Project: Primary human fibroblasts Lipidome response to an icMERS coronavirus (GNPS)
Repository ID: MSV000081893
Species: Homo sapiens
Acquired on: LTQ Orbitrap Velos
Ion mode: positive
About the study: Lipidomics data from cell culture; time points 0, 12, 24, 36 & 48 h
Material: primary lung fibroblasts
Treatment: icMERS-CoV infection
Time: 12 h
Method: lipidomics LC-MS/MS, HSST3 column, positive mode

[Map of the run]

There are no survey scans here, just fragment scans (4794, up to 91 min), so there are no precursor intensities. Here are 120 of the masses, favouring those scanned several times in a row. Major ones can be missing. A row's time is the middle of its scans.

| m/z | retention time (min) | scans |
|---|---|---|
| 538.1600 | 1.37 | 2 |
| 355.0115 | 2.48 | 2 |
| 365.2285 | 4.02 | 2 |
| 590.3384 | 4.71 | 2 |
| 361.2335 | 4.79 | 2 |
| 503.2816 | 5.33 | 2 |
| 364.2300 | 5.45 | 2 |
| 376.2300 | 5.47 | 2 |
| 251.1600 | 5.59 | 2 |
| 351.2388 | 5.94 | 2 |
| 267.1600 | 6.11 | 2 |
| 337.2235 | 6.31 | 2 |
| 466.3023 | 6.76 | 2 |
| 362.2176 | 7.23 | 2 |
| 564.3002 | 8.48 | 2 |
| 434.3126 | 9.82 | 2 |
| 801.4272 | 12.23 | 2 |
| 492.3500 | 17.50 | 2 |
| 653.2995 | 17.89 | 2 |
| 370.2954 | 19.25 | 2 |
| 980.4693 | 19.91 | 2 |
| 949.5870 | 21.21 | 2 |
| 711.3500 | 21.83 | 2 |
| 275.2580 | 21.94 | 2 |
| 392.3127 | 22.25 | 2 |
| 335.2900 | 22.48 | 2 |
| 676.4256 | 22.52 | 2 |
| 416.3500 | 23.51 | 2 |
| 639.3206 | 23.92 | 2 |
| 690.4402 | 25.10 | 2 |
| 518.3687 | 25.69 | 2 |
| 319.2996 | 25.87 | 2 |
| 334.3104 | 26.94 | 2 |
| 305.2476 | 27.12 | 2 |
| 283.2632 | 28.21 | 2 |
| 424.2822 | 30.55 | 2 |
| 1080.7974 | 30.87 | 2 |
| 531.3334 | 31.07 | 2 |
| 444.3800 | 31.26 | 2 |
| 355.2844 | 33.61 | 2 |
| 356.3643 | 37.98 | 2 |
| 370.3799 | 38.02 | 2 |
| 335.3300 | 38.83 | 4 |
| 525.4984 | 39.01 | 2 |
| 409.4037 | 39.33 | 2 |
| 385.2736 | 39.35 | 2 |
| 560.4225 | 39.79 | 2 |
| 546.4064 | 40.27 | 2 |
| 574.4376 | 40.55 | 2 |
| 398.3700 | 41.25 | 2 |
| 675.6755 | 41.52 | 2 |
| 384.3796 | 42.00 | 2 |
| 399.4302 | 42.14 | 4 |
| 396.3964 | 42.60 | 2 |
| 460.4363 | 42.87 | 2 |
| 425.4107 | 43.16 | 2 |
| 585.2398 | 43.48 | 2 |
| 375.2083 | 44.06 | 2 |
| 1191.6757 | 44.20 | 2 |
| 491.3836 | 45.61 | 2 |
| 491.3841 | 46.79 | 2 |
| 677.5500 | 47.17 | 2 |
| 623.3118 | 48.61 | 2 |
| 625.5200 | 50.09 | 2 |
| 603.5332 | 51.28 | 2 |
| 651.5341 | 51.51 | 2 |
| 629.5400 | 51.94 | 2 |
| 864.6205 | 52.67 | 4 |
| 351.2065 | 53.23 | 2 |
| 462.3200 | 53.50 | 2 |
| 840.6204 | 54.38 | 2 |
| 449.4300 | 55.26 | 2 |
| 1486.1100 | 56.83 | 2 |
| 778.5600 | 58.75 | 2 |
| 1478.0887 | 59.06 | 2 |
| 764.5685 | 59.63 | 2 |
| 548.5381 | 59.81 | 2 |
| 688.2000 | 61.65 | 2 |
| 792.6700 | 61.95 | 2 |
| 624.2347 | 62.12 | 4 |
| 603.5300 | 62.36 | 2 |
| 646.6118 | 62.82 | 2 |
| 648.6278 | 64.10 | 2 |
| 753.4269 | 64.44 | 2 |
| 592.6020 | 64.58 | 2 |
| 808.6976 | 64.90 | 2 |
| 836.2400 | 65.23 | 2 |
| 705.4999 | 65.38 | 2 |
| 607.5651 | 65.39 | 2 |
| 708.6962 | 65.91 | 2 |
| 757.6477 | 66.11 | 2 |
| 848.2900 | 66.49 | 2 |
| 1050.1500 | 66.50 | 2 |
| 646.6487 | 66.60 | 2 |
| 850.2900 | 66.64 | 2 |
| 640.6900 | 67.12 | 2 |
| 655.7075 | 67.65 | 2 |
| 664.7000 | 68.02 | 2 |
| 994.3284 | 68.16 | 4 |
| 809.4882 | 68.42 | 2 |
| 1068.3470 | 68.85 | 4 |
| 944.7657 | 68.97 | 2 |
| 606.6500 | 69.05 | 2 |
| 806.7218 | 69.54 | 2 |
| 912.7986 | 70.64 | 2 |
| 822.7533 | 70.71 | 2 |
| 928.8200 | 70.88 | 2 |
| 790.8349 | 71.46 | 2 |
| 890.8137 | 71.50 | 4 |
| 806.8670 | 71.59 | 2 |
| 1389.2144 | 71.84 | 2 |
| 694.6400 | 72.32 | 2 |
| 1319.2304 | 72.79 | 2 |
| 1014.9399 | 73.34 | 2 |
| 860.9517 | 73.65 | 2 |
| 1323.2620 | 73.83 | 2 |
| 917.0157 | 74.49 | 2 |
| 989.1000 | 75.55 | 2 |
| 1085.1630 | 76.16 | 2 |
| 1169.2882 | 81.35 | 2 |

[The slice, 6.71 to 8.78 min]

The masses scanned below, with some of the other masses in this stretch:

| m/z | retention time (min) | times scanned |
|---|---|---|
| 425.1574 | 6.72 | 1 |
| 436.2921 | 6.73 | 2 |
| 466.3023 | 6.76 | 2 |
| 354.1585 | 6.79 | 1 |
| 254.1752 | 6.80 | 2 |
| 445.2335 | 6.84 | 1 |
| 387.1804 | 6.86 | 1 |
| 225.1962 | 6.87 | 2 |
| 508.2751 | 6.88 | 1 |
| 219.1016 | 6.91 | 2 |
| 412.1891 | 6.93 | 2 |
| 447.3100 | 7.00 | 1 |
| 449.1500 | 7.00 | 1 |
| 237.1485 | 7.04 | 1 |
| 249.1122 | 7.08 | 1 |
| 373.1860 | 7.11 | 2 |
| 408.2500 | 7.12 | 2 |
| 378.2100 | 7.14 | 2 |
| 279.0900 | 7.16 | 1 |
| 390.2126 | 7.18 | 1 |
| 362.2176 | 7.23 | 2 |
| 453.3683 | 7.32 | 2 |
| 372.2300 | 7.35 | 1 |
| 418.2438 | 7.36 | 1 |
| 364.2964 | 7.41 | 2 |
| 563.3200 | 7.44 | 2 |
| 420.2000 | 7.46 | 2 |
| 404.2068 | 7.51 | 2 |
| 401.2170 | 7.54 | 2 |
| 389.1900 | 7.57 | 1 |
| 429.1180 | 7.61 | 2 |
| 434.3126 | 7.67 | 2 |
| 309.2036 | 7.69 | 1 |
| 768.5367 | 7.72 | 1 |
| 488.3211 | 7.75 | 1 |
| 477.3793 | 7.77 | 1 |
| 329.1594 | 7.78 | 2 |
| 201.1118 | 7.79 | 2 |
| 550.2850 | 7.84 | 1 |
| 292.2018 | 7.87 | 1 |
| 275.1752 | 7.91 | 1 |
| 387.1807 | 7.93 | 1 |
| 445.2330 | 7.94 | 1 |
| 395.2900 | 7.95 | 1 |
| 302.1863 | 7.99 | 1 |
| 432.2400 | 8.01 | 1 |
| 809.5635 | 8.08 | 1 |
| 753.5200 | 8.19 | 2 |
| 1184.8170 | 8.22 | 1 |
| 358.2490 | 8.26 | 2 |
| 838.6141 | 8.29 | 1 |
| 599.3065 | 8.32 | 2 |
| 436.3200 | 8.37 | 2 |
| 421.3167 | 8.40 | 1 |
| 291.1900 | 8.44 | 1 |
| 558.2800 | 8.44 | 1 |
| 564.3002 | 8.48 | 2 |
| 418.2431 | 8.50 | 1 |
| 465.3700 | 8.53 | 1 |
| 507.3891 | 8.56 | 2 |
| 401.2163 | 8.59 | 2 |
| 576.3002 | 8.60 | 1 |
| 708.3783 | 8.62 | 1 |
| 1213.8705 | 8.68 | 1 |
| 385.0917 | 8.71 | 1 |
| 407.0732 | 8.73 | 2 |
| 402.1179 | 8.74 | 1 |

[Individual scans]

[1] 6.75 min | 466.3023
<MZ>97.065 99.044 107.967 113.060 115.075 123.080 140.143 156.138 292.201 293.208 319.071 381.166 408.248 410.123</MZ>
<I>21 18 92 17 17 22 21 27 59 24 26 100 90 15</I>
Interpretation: Fragments with one fitting formula: 140.143 C9H18N+.

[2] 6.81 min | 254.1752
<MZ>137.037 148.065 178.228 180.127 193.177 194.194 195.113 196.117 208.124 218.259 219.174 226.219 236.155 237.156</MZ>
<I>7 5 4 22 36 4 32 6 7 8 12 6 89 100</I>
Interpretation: Ion formula C14H24NO3+; adduct and structure open. A better scan would help confirm this. Much of the strong signal is not assigned to this ion.

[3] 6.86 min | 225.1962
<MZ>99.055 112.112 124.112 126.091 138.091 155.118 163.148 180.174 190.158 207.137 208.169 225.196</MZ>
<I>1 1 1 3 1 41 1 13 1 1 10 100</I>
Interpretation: Ion C13H25N2O+, likely [M+H]+ of C13H24N2O; structure open. Confidence 0.80.
Assigned peaks: 126.091 C7H12NO+ | 155.118 C8H15N2O+ | 180.174 C12H22N+ | 208.169 C13H22NO+ | 225.196 C13H25N2O+ precursor

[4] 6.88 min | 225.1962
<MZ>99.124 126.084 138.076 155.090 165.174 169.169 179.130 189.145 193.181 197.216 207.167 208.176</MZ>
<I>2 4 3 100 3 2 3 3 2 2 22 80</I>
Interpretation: Ion formula C13H25N2O+; adduct and structure open. A better scan would help confirm this. Much of the strong signal is not assigned to this ion.

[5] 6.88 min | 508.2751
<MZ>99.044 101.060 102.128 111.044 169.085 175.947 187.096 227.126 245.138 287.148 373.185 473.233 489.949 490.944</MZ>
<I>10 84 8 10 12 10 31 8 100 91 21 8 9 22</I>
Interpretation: Ion C23H42NO11+, likely [M+NH4]+ of C23H38O11; structure open. Confidence 0.85.
Assigned peaks: 99.044 C5H7O2+ | 101.060 C5H9O2+ | 111.044 C6H7O2+ | 169.085 C9H13O3+ | 187.096 C9H15O4+ | 227.126 C12H19O4+ | 245.138 C12H21O5+ | 287.148 C14H23O6+ | 373.185 C18H29O8+

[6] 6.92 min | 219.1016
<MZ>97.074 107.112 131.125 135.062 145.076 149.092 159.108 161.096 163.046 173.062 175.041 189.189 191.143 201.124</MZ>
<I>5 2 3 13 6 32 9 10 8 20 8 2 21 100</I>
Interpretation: Ion formula C13H15O3+; adduct and structure open. A better scan would help confirm this. Much of the strong signal is not assigned to this ion.

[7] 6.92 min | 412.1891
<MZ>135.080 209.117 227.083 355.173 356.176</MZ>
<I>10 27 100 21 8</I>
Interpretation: Likely CC(C)(c1ccc(OCC(O)CO)cc1)c1ccc(OCC(O)CCl)cc1 (C21H27ClO5, [M+NH4]+). Confidence 0.70. Class: Benzene and substituted derivatives. A better scan would help confirm this.
Structure candidates for C21H27ClO5 [M+NH4]+, most likely first: CC(C)(c1ccc(OCC(O)CO)cc1)c1ccc(OCC(O)CCl)cc1 0.70 | other 0.30
Assigned peaks: 135.080 C9H11O+ | 209.117 C12H17O3+ | 227.083 C12H16ClO2+

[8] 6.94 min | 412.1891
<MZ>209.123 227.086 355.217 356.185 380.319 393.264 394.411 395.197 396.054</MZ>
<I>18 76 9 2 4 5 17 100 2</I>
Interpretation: Best ion formula, uncertain: C21H31ClNO5+. A better scan would help confirm this. Much of the strong signal is not assigned to this ion.

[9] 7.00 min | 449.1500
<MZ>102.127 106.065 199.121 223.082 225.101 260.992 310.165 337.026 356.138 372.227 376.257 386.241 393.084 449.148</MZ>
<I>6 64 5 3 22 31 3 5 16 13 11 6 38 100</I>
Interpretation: Fragments with one fitting formula: 106.065 C7H8N+, 102.127 C6H16N+.

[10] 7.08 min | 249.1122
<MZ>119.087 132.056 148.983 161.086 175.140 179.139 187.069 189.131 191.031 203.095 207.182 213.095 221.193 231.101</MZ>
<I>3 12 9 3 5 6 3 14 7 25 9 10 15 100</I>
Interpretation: Best ion formula, uncertain: C14H17O4+. Confidence 0.82.
Assigned peaks: 132.056 C9H8O+• | 231.101 C14H15O3+

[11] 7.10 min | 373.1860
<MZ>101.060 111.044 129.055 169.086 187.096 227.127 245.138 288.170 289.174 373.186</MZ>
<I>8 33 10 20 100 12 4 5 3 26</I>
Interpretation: The ion at 187.096 would be the monomer if this is a proton-bound dimer. Mass differences fit C6H10O4 to 227.127. Tentative formulas, best first: C18H29O8+ 0.58; C19H25N4O4+ 0.40. If right, neutral C18H28O8, [M+H]+. If C18H29O8+: assigned ions: 245.138 C12H21O5+, 227.127 C12H19O4+, 187.096 C9H15O4+, 169.086 C9H13O3+, 129.055 C6H9O3+, 111.044 C6H7O2+, 101.060 C5H9O2+.

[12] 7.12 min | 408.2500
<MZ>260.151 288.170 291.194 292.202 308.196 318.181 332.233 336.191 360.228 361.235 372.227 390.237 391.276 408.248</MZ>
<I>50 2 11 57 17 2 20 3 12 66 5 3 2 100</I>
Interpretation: Tentative formulas, best first: C21H34N3O5+ 0.29.

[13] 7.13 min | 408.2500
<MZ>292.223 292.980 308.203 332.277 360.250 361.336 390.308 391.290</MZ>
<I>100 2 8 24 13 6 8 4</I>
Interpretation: Tentative formulas, best first: C19H39NO6P+ 0.14.

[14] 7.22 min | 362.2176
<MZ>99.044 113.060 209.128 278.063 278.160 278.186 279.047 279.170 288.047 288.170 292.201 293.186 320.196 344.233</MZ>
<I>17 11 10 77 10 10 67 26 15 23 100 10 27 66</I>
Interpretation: Best ion formula, uncertain: C17H32NO7+. This spectrum alone may not be enough to confirm it.

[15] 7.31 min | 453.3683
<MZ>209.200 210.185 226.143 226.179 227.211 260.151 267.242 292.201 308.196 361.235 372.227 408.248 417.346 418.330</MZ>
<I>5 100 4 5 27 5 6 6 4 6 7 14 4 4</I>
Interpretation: Best ion formula, uncertain: C26H49N2O4+. Confidence 0.85.
Assigned peaks: 209.200 C13H25N2+ | 210.185 C13H24NO+ | 226.143 C12H20NO3+ | 226.179 C13H24NO2+ | 227.211 C13H27N2O+ | 267.242 C16H31N2O+ | 418.330 C26H44NO3+

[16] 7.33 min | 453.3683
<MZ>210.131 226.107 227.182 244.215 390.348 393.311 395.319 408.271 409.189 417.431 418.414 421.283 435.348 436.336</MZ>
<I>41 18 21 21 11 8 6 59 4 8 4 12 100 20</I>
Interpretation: Best ion formula, uncertain: C26H49N2O4+. A better scan would help confirm this. Much of the strong signal is not assigned to this ion.

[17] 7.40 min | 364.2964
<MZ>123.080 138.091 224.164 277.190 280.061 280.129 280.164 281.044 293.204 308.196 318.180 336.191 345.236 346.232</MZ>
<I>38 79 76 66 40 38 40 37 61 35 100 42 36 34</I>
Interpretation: No confident match or formula.

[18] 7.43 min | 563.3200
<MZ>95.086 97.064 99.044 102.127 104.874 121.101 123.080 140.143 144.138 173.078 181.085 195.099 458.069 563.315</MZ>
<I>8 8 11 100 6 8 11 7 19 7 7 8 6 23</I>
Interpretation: Fragments with one fitting formula: 140.143 C9H18N+, 121.101 C9H13+, 102.127 C6H16N+, 95.086 C7H11+.

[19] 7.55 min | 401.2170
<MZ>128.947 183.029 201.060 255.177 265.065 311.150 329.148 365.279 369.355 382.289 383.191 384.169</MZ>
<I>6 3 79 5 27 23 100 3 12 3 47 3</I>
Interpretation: Ion formula C20H33O8+; adduct and structure open. A better scan would help confirm this. Much of the strong signal is not assigned to this ion.

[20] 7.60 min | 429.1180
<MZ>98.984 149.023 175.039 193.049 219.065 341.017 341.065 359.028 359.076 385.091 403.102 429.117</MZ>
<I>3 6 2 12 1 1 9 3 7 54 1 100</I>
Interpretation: Ion C22H21O9+, likely [M+H]+ of C22H20O9; structure open. Confidence 0.82. Class: Carboxylic acids and derivatives.
Structure candidates for C22H20O9 [M+H]+, most likely first: O=C1OCCOCCOC(=O)c2cccc(c2)C(=O)OCCOC(=O)c2cccc1c2 0.27 | O=C1OCCOCCOC(=O)c2ccc(cc2)C(=O)OCCOC(=O)c2ccc1cc2 0.27 | other 0.46
Assigned peaks: 149.023 C8H5O3+ | 175.039 C10H7O3+ | 193.049 C10H9O4+ | 341.065 C18H13O7+ | 359.076 C18H15O8+ | 385.091 C20H17O8+ | 429.117 C22H21O9+ precursor

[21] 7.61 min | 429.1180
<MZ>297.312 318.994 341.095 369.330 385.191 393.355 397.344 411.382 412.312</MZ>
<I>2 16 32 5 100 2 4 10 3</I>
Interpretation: Ion formula C22H21O9+; adduct and structure open. A better scan would help confirm this.

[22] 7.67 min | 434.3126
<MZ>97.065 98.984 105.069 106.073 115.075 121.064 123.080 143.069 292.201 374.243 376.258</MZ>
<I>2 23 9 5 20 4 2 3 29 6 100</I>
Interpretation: Fragments with one fitting formula: 105.069 C8H9+.

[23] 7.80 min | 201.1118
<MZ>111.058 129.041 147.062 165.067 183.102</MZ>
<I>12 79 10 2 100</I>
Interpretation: Ion formula C10H17O4+; adduct and structure open. A better scan would help confirm this. Confidence 0.98.
Structure candidates, most likely first: 1,6-dioxacyclododecane-7,12-dione, O=C1CCCCC(=O)OCCCCO1 as [M+H]+ 0.39 | 2-methyl-1,5-dioxacycloundecane-6,11-dione, CC1CCOC(=O)CCCCC(=O)O1 as [M+H]+ 0.07 | 6-(2-hydroxybutoxy)-6-oxohexanoic acid, CCC(O)COC(=O)CCCCC(=O)O as [M+H-H2O]+ 0.05 | 3-methyl-1,5-dioxacycloundecane-6,11-dione, CC1COC(=O)CCCCC(=O)OC1 as [M+H]+ 0.04 | 2,3-dimethyl-1,4-dioxecane-5,10-dione, CC1OC(=O)CCCCC(=O)OC1C as [M+H]+ 0.04 | other 0.41
Assigned peaks: 183.102 C10H15O3+

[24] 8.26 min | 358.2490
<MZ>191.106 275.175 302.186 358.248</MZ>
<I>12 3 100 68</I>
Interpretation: Ion C21H32N3O2+, likely [M+H]+ of C21H31N3O2; structure open. Confidence 0.96.
Assigned peaks: 191.106 C12H15O2+ | 302.186 C17H24N3O2+ | 358.248 C21H32N3O2+ precursor

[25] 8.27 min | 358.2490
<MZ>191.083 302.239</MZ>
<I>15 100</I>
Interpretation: Ion formula C21H32N3O2+; adduct and structure open. A better scan would help confirm this. Much of the strong signal is not assigned to this ion.

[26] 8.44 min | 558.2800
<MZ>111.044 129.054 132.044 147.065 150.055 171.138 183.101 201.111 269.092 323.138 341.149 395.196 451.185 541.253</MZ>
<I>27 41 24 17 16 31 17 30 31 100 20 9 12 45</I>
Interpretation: Ion C29H40N3O8+, likely [M+NH4]+ of C29H36N2O8; structure open. Confidence 0.80.
Assigned peaks: 111.044 C6H7O2+ | 129.054 C6H9O3+ | 132.044 C8H6NO+ | 147.065 C6H11O4+ | 150.055 C8H8NO2+ | 171.138 C10H19O2+ | 183.101 C10H15O3+ | 201.111 C10H17O4+ | 269.092 C15H13N2O3+ | 323.138 C19H19N2O3+ | 341.149 C19H21N2O4+ | 395.196 C23H27N2O4+ | 541.253 C29H37N2O8+

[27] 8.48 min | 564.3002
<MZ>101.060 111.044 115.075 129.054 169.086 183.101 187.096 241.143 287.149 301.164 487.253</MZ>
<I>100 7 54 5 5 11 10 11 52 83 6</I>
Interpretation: Ion C26H46NO12+, likely [M+NH4]+ of C26H42O12; structure open. Confidence 0.95. Class: Carboxylic acids and derivatives.
Assigned peaks: 101.060 C5H9O2+ | 111.044 C6H7O2+ | 115.075 C6H11O2+ | 129.054 C6H9O3+ | 169.086 C9H13O3+ | 183.101 C10H15O3+ | 187.096 C9H15O4+ | 241.143 C13H21O4+ | 287.149 C14H23O6+ | 301.164 C15H25O6+ | 487.253 C24H39O10+

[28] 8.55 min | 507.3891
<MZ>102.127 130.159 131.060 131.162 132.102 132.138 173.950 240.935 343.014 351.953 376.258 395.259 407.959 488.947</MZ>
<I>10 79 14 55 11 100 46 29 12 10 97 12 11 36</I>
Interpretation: Best ion formula, uncertain: C28H51N4O4+. A better scan would help confirm this. Confidence 0.76.
Assigned peaks: 102.127 C6H16N+ | 130.159 C8H20N+ | 131.060 C8H7N2+ | 132.102 C6H14NO2+ | 132.138 C7H18NO+ | 376.258 C21H34N3O3+

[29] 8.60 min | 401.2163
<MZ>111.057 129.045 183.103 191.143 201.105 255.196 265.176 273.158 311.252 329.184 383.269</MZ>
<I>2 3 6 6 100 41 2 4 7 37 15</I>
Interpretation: Ion formula C20H33O8+; adduct and structure open. A better scan would help confirm this. Much of the strong signal is not assigned to this ion.

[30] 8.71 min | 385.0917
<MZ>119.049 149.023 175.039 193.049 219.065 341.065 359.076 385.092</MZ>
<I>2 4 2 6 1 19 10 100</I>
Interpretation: Tentatively O=C1OCCOC(=O)c2ccc(cc2)C(=O)OCCOC(=O)c2ccc1cc2 or a related isomer (C20H16O8, [M+H]+). Confidence 0.52.
Structure candidates for C20H16O8 [M+H]+, most likely first: O=C1OCCOC(=O)c2ccc(cc2)C(=O)OCCOC(=O)c2ccc1cc2 0.36 | O=C1OCCOC(=O)c2cccc(c2)C(=O)OCCOC(=O)c2cccc1c2 0.05 | other 0.59
Assigned peaks: 119.049 C8H7O+ | 149.023 C8H5O3+ | 175.039 C10H7O3+ | 193.049 C10H9O4+ | 219.065 C12H11O4+ | 341.065 C18H13O7+ | 359.076 C18H15O8+ | 385.092 C20H17O8+ precursor

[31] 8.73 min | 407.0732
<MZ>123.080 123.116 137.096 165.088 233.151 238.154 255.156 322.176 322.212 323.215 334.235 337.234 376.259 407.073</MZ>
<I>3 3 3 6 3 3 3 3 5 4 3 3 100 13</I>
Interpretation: Appears at about the same time as scan 30, and together they fit one molecule, C20H16O8, as [M+H]+ there and [M+Na]+ here. That would make the ion C20H16NaO8+.

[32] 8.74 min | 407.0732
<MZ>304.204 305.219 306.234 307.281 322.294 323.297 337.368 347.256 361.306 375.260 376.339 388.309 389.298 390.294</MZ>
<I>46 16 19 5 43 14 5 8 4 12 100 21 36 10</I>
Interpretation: Appears at about the same time as scan 30, and together they fit one molecule, C20H16O8, as [M+H]+ there and [M+Na]+ here. The ion is then C20H16NaO8+.

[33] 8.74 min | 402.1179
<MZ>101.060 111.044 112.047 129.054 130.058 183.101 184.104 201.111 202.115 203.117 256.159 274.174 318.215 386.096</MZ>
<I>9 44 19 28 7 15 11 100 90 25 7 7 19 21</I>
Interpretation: Best ion formula, uncertain: C20H20NO8+. Another ion of the same compound would help confirm this.

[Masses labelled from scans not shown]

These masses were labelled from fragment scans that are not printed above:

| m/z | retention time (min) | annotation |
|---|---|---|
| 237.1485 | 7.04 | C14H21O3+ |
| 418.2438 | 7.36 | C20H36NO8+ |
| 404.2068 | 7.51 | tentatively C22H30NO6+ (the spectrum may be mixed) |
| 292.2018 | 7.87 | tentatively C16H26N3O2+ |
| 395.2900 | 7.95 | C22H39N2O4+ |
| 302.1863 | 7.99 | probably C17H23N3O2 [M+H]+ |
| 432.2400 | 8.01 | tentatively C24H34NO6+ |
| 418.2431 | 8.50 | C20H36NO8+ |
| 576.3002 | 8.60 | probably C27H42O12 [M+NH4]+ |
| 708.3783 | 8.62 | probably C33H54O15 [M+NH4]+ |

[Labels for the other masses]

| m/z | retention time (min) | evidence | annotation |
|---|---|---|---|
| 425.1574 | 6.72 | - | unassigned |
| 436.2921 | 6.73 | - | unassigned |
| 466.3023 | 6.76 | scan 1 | unassigned |
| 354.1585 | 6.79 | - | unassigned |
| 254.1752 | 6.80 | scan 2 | probably C14H24NO3+ (the spectrum may be mixed) |
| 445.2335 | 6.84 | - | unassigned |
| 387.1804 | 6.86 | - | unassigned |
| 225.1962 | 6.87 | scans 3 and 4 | probably C13H24N2O [M+H]+ |
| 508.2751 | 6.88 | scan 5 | probably C23H38O11 [M+NH4]+ |
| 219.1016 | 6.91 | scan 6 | probably C13H15O3+ (the spectrum may be mixed) |
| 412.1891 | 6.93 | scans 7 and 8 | likely CC(C)(c1ccc(OCC(O)CO)cc1)c1ccc(OCC(O)CCl)cc1, C21H27ClO5 [M+NH4]+ |
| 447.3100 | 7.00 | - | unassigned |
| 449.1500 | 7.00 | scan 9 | unassigned |
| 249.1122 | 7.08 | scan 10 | tentatively C14H17O4+ |
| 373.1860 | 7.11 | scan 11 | unassigned |
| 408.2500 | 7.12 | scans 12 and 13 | unassigned |
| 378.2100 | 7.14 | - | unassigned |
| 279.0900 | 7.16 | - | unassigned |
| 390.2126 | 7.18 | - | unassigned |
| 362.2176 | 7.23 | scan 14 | tentatively C17H32NO7+ |
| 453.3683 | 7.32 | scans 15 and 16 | tentatively C26H49N2O4+ |
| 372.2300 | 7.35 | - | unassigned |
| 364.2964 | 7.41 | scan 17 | unassigned |
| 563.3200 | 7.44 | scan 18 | unassigned |
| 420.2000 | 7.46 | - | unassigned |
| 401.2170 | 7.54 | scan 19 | probably C20H33O8+ (the spectrum may be mixed) |
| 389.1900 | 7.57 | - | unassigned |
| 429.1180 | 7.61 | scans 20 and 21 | probably C22H20O9 [M+H]+ |
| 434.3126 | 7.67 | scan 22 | unassigned |
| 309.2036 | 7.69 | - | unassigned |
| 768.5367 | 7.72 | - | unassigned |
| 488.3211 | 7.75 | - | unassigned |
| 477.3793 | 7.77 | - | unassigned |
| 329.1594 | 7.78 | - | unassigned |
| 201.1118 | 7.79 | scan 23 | probably C10H17O4+ |
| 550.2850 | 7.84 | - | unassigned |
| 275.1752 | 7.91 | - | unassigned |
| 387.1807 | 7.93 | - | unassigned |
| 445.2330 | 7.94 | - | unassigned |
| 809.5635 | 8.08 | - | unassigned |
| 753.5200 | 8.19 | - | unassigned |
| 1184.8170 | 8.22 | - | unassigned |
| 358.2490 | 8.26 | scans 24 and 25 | probably C21H31N3O2 [M+H]+ |
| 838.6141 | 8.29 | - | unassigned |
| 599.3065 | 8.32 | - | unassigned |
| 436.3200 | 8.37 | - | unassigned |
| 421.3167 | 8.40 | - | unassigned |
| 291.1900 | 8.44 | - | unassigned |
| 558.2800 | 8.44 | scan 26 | probably C29H36N2O8 [M+NH4]+ |
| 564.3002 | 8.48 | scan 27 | probably C26H42O12 [M+NH4]+ |
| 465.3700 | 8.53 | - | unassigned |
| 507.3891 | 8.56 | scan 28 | tentatively C28H51N4O4+ |
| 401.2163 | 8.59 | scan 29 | probably C20H33O8+ (the spectrum may be mixed) |
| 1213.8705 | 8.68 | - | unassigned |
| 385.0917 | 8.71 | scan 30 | tentatively O=C1OCCOC(=O)c2ccc(cc2)C(=O)OCCOC(=O)c2ccc1cc2 or an isomer, C20H16O8 [M+H]+, usually a lab contaminant |
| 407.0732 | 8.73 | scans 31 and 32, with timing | probably [M+Na]+ of the molecule that gives 385.0917 (C20H16O8), usually a lab contaminant |
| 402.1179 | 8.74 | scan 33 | tentatively C20H20NO8+ |

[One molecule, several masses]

- At 8.71 min, 2 masses probably come from one molecule, tentatively O=C1OCCOC(=O)c2ccc(cc2)C(=O)OCCOC(=O)c2ccc1cc2 or an isomer (C20H16O8), usually a lab contaminant: 385.0917 [M+H]+ and 407.0732 [M+Na]+.